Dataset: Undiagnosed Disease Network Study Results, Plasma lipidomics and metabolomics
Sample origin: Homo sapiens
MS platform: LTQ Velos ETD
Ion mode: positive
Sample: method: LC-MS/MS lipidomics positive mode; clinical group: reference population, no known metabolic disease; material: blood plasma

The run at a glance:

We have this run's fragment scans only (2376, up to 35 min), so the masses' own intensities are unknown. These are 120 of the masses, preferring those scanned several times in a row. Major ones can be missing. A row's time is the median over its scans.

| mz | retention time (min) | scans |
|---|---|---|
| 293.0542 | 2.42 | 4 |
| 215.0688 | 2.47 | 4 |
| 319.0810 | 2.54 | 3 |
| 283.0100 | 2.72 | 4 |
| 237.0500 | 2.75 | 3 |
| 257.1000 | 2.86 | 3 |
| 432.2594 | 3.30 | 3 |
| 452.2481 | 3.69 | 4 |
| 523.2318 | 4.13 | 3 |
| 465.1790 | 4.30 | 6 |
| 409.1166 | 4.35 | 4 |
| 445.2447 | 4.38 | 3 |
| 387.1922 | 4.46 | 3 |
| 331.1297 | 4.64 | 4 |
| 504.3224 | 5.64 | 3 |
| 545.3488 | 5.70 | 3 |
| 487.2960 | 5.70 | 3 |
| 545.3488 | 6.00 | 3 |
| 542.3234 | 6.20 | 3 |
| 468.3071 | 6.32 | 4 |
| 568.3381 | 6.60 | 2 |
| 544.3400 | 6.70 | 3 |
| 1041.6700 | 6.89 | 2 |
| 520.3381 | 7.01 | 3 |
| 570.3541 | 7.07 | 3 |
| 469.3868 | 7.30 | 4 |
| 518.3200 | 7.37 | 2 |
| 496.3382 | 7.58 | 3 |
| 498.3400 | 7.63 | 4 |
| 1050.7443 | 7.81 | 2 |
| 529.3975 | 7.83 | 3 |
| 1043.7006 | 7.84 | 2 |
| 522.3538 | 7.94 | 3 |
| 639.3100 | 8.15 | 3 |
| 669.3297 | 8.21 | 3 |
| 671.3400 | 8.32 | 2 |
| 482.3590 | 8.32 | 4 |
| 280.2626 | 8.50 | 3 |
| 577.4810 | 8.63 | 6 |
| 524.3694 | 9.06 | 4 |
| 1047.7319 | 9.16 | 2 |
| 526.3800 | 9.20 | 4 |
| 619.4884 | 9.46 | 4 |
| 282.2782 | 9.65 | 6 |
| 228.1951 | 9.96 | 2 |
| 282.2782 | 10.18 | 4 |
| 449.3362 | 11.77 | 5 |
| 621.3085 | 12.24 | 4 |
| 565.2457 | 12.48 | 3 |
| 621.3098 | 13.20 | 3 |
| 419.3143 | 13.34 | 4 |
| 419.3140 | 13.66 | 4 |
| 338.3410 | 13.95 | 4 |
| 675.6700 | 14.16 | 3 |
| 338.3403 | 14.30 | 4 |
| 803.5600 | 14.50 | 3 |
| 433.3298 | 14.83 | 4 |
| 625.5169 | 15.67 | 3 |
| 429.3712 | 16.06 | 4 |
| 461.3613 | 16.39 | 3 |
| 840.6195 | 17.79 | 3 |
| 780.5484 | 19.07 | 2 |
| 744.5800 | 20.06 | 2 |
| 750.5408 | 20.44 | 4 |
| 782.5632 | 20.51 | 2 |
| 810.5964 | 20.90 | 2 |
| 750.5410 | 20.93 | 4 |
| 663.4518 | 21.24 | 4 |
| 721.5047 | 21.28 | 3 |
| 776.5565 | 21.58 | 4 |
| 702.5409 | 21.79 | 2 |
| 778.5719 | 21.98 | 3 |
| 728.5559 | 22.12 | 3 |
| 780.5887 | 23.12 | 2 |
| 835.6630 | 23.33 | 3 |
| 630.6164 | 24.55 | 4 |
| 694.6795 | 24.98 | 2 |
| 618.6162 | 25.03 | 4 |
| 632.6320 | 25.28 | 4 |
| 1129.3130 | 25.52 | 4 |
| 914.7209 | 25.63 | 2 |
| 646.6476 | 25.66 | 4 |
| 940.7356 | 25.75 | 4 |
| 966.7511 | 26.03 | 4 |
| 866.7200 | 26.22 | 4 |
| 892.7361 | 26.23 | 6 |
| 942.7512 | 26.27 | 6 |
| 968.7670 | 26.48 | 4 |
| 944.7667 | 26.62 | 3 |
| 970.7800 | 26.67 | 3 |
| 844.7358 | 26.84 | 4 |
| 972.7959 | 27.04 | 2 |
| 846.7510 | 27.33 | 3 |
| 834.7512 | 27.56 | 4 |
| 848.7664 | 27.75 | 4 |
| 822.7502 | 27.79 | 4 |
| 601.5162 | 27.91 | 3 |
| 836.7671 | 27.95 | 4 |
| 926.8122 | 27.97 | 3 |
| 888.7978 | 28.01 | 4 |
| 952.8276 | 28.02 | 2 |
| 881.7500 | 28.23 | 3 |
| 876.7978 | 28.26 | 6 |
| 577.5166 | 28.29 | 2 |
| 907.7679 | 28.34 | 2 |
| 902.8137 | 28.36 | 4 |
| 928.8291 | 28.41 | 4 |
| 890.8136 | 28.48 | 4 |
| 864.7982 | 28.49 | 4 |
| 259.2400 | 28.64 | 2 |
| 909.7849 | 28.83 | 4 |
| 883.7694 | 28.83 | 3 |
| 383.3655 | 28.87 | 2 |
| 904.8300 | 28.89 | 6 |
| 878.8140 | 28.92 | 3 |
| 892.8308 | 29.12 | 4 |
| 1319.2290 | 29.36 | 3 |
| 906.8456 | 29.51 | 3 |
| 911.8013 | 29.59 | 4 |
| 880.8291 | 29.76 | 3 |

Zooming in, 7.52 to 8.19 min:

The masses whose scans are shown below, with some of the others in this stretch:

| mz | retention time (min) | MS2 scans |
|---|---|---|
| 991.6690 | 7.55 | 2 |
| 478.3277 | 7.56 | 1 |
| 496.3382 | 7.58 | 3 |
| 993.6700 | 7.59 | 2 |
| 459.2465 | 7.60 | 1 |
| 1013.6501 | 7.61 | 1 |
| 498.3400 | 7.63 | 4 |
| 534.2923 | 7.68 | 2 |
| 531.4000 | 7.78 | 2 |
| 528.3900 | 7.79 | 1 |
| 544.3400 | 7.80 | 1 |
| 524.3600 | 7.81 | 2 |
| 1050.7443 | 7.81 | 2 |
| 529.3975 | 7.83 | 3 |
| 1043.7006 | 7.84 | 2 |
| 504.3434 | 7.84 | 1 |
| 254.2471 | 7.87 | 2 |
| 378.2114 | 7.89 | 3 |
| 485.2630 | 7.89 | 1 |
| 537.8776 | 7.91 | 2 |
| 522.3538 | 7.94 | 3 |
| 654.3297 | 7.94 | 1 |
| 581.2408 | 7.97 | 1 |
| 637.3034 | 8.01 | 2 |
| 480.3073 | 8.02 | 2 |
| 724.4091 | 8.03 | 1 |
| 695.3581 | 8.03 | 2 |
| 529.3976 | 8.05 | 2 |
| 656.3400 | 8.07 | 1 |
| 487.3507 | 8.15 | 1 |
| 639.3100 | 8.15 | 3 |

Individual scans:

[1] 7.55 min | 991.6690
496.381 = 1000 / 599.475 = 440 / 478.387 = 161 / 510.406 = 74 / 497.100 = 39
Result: The ion is C48H101N2O14P2+. A better scan would help confirm this.
Assigned peaks:
599.475 = C30H68N2O7P+
510.406 = C30H57NO3P+
478.387 = C29H52NO4+

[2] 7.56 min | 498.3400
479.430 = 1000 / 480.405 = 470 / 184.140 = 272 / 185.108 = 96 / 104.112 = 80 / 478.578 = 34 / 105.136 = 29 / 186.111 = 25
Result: Best ion formula, uncertain: C27H48NO7+. A better scan would help confirm this. Much of the strong signal is not assigned to this ion.

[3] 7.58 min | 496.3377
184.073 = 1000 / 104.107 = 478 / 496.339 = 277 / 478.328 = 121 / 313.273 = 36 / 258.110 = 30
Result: lysophosphatidylcholine; LPC 16:0; C24H50NO7P; [M+H]+.
Assigned peaks:
496.339 = precursor
478.328 = C24H49NO6P+
184.073 = C5H15NO4P+
104.107 = C5H14NO+

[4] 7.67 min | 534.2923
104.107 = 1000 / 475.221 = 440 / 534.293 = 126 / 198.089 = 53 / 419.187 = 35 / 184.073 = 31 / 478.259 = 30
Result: A weak lead: LPC 16:0, C24H50NO7P, [M+K]+.
Assigned peaks:
534.293 = precursor
475.221 = C21H41KO7P+
104.107 = C5H14NO+

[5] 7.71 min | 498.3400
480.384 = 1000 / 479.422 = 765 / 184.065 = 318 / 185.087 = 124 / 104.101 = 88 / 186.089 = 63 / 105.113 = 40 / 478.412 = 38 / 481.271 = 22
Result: Best ion formula, uncertain: C27H48NO7+. A better scan would help confirm this. Much of the strong signal is not assigned to this ion.

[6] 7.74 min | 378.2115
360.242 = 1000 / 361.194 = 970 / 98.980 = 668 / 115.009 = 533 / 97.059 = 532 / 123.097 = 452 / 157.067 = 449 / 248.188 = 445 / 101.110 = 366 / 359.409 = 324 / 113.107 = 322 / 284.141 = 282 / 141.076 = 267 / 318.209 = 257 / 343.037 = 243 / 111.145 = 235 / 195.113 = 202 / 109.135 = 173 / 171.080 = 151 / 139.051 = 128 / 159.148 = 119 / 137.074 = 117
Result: Small ions: 113.107 C6H13N2+. Formula: undetermined. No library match.

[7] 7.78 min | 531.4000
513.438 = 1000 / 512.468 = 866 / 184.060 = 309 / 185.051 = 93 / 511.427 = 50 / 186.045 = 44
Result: Best ion formula, uncertain: C33H55O5+. A better scan would help confirm this. Much of the strong signal is not assigned to this ion.

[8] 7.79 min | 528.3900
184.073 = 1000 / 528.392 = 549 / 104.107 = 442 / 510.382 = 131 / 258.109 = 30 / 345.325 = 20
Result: Losses from the precursor: H2O to 510.382. Small ions: 104.107 C5H14NO+. Commonly read as 104.107 (choline), though other structures fit. Candidate ion formulas, none certain: C28H55N3O4P+ 0.11. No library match.

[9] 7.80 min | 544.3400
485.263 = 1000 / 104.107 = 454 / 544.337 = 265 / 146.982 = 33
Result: Likely the lipid LPC 20:4 (C28H50NO7P, [M+H]+).
Assigned peaks:
544.337 = precursor
485.263 = C25H42O7P+
104.107 = C5H14NO+

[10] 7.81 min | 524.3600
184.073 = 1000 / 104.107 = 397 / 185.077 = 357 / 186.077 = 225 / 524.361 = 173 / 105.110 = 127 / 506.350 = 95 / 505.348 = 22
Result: The ion is C26H53NO7P+. Likely class: Glycerophospholipids. What was isolated is the M+2 isotope of that ion.

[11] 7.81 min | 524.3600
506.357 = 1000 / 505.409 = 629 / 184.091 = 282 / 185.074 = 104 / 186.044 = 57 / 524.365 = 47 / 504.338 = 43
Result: The ion is C26H53NO7P+. What was isolated is the M+2 isotope of that ion.

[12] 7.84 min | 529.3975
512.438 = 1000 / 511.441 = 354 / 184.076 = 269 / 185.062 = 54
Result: Best ion formula, uncertain: C32H53N2O4+. Much of the strong signal is not assigned to this ion.

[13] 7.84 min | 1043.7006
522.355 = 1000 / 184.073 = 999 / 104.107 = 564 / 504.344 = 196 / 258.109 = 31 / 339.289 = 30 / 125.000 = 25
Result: The ion is C52H105N2O14P2+. Likely class: Glycerophospholipids.
Assigned peaks:
184.073 = C5H15NO4P+
104.107 = C5H14NO+

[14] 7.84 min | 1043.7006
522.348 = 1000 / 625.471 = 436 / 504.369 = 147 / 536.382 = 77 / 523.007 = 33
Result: The ion is C52H105N2O14P2+. A better scan would help confirm this. Much of the strong signal is not assigned to this ion.

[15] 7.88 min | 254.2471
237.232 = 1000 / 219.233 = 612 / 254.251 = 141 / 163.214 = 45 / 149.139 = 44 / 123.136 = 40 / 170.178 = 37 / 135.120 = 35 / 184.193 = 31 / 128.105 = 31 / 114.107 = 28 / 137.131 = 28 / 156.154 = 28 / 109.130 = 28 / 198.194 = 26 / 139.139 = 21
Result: The ion is C16H32NO+. A better scan would help confirm this. Much of the strong signal is not assigned to this ion.

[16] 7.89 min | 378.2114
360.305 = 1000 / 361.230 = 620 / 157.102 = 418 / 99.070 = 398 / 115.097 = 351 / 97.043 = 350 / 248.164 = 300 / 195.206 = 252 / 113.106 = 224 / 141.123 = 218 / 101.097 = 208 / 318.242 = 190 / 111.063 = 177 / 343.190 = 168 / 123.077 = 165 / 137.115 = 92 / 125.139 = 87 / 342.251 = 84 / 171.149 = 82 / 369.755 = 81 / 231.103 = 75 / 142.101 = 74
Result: Small ions: 171.149 C9H19N2O+. Formula: undetermined. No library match.

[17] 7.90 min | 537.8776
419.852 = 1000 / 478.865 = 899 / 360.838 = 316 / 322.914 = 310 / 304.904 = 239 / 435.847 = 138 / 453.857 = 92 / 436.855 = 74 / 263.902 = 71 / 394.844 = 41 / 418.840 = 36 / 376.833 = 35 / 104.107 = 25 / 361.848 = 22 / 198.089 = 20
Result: Reads as inorganic or metal-containing ion.

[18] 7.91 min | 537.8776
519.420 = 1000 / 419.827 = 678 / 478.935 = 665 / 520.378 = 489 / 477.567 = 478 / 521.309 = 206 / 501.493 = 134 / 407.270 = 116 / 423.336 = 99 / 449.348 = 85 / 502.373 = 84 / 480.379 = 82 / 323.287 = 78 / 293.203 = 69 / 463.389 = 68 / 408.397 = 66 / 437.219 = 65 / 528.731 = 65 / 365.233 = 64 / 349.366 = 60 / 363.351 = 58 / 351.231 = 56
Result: Reads as inorganic or metal-containing ion. A better scan would help confirm this.

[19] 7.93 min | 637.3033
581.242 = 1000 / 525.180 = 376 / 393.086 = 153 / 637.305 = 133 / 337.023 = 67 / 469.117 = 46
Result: Best ion formula, uncertain: C33H51O8P2+. This ion alone may not settle the call.
Assigned peaks:
637.305 = precursor
581.242 = C29H43O8P2+
525.180 = C25H35O8P2+
469.117 = C21H27O8P2+
393.086 = C15H23O8P2+
337.023 = C11H15O8P2+

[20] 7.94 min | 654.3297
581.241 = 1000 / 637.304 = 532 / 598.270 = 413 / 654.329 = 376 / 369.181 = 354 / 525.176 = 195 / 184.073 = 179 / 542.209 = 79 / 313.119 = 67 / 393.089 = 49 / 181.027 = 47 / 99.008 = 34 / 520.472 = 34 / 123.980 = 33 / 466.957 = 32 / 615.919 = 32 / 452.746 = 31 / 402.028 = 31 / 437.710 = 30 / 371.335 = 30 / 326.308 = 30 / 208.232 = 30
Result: Best ion formula, uncertain: C33H54NO8P2+. A better scan would help confirm this.
Assigned peaks:
654.329 = precursor
637.304 = C33H51O8P2+
598.270 = C29H46NO8P2+
581.241 = C29H43O8P2+
369.181 = C19H30O5P+
313.119 = C15H22O5P+
184.073 = C5H15NO4P+
181.027 = C5H10O5P+

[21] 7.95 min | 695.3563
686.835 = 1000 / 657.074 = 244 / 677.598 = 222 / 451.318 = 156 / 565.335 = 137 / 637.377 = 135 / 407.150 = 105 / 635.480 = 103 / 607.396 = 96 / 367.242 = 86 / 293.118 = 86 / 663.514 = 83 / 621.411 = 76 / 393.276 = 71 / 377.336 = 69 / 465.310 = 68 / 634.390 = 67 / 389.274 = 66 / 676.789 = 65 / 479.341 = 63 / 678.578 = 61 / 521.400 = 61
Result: Best ion formula, uncertain: C35H57N2O8P2+. This ion alone may not settle the call.

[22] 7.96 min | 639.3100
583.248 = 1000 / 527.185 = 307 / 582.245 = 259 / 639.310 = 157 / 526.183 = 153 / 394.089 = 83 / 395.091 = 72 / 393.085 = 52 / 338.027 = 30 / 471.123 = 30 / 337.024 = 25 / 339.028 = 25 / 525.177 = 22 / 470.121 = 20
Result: Losses from the precursor: C4H8 to 583.248. Candidate ion formulas, none certain: C31H47N2O12+ 0.12. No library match.

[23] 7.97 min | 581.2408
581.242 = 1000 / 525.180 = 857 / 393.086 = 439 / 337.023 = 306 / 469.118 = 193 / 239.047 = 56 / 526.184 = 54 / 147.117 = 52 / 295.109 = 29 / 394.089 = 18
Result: Losses from the precursor: C4H8 to 525.180. Small ions: 147.117 C11H15+. Formula: undetermined. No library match.

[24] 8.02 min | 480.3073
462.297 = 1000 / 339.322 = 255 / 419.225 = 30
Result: Likely the lipid LPE 18:1 (C23H46NO7P, [M+H]+). A better scan would help confirm this.
Assigned peaks:
462.297 = C23H45NO6P+

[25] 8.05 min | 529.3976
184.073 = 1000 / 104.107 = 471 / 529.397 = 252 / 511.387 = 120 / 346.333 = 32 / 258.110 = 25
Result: Losses from the precursor: H2O to 511.387. Candidate ion formulas, none certain: C32H53N2O4+ 0.82; C25H58N2O7P+ 0.15. If right, neutral C32H52N2O4, [M+H]+. If C32H53N2O4+: peaks explained: 511.387 C32H51N2O3+, 104.107 C5H14NO+. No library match.

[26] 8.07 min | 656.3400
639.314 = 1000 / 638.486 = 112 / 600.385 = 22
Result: Losses from the precursor: NH3 to 639.314. Candidate ion formulas, none certain: C36H50NO10+ 0.58; C37H54NO5S2+ 0.08. If right, neutral C36H46O10, [M+NH4]+. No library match.

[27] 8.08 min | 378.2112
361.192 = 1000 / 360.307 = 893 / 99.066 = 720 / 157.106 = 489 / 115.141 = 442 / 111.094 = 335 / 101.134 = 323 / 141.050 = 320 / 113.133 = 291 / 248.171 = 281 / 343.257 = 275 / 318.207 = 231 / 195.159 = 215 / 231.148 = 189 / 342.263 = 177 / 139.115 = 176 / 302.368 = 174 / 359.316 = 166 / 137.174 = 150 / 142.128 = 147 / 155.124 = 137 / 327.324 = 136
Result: Small ions: 113.133 C8H17+, 99.066 C3H7N4+. Formula: undetermined. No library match.

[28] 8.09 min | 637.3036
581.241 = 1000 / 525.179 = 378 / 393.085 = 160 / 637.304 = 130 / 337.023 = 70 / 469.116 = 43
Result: Best ion formula, uncertain: C33H51O8P2+. This ion alone may not settle the call.
Assigned peaks:
637.304 = precursor
581.241 = C29H43O8P2+
525.179 = C25H35O8P2+
469.116 = C21H27O8P2+
393.085 = C15H23O8P2+
337.023 = C11H15O8P2+

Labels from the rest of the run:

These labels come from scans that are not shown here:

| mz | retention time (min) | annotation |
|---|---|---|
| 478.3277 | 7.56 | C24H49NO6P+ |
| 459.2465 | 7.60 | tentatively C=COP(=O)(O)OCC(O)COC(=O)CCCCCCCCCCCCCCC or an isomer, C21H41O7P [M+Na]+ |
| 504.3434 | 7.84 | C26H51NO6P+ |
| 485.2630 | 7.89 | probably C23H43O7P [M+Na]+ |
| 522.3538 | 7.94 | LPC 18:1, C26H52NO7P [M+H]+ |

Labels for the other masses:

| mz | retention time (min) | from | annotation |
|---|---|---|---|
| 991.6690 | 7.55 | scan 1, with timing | probably [2M+H]+ of the molecule that gives 496.3382 (LPC 16:0) |
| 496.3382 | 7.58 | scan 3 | LPC 16:0, C24H50NO7P [M+H]+ |
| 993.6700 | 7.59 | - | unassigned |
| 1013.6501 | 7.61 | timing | probably [2M+Na]+ of the molecule that gives 496.3382 (LPC 16:0) |
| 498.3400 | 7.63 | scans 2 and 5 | tentatively C27H48NO7+ (the spectrum may be mixed) |
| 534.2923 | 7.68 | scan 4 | tentatively LPC 16:0, C24H50NO7P [M+K]+ |
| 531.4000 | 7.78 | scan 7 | tentatively C33H55O5+ (the spectrum may be mixed) |
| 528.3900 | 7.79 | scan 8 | unassigned |
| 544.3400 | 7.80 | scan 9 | likely LPC 20:4, C28H50NO7P [M+H]+ |
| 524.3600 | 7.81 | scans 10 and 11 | perhaps an isotope peak of C26H53NO7P+ |
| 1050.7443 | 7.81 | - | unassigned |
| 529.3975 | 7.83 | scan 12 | tentatively C32H53N2O4+ (the spectrum may be mixed) |
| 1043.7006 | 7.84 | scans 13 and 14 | C52H105N2O14P2+ |
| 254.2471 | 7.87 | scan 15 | probably C16H32NO+ (the spectrum may be mixed) |
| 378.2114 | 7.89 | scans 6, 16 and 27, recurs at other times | unassigned (perhaps background, or a peak's tail) |
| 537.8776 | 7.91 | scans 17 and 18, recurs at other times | probably an inorganic or metal-containing ion (perhaps background, or a peak's tail) |
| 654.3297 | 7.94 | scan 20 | tentatively C33H54NO8P2+ |
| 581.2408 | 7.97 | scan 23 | unassigned |
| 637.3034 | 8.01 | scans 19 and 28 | tentatively C33H51O8P2+ |
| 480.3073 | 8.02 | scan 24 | likely LPE 18:1, C23H46NO7P [M+H]+ |
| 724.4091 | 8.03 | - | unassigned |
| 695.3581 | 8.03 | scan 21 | tentatively C35H57N2O8P2+ |
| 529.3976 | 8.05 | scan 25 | unassigned |
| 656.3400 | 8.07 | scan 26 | unassigned |
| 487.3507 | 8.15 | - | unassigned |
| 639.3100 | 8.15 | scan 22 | unassigned |

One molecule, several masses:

- At 7.58 min, 3 masses probably come from one molecule, LPC 16:0 (C24H50NO7P): 496.3382 [M+H]+, 991.6690 [2M+H]+ and 1013.6501 [2M+Na]+.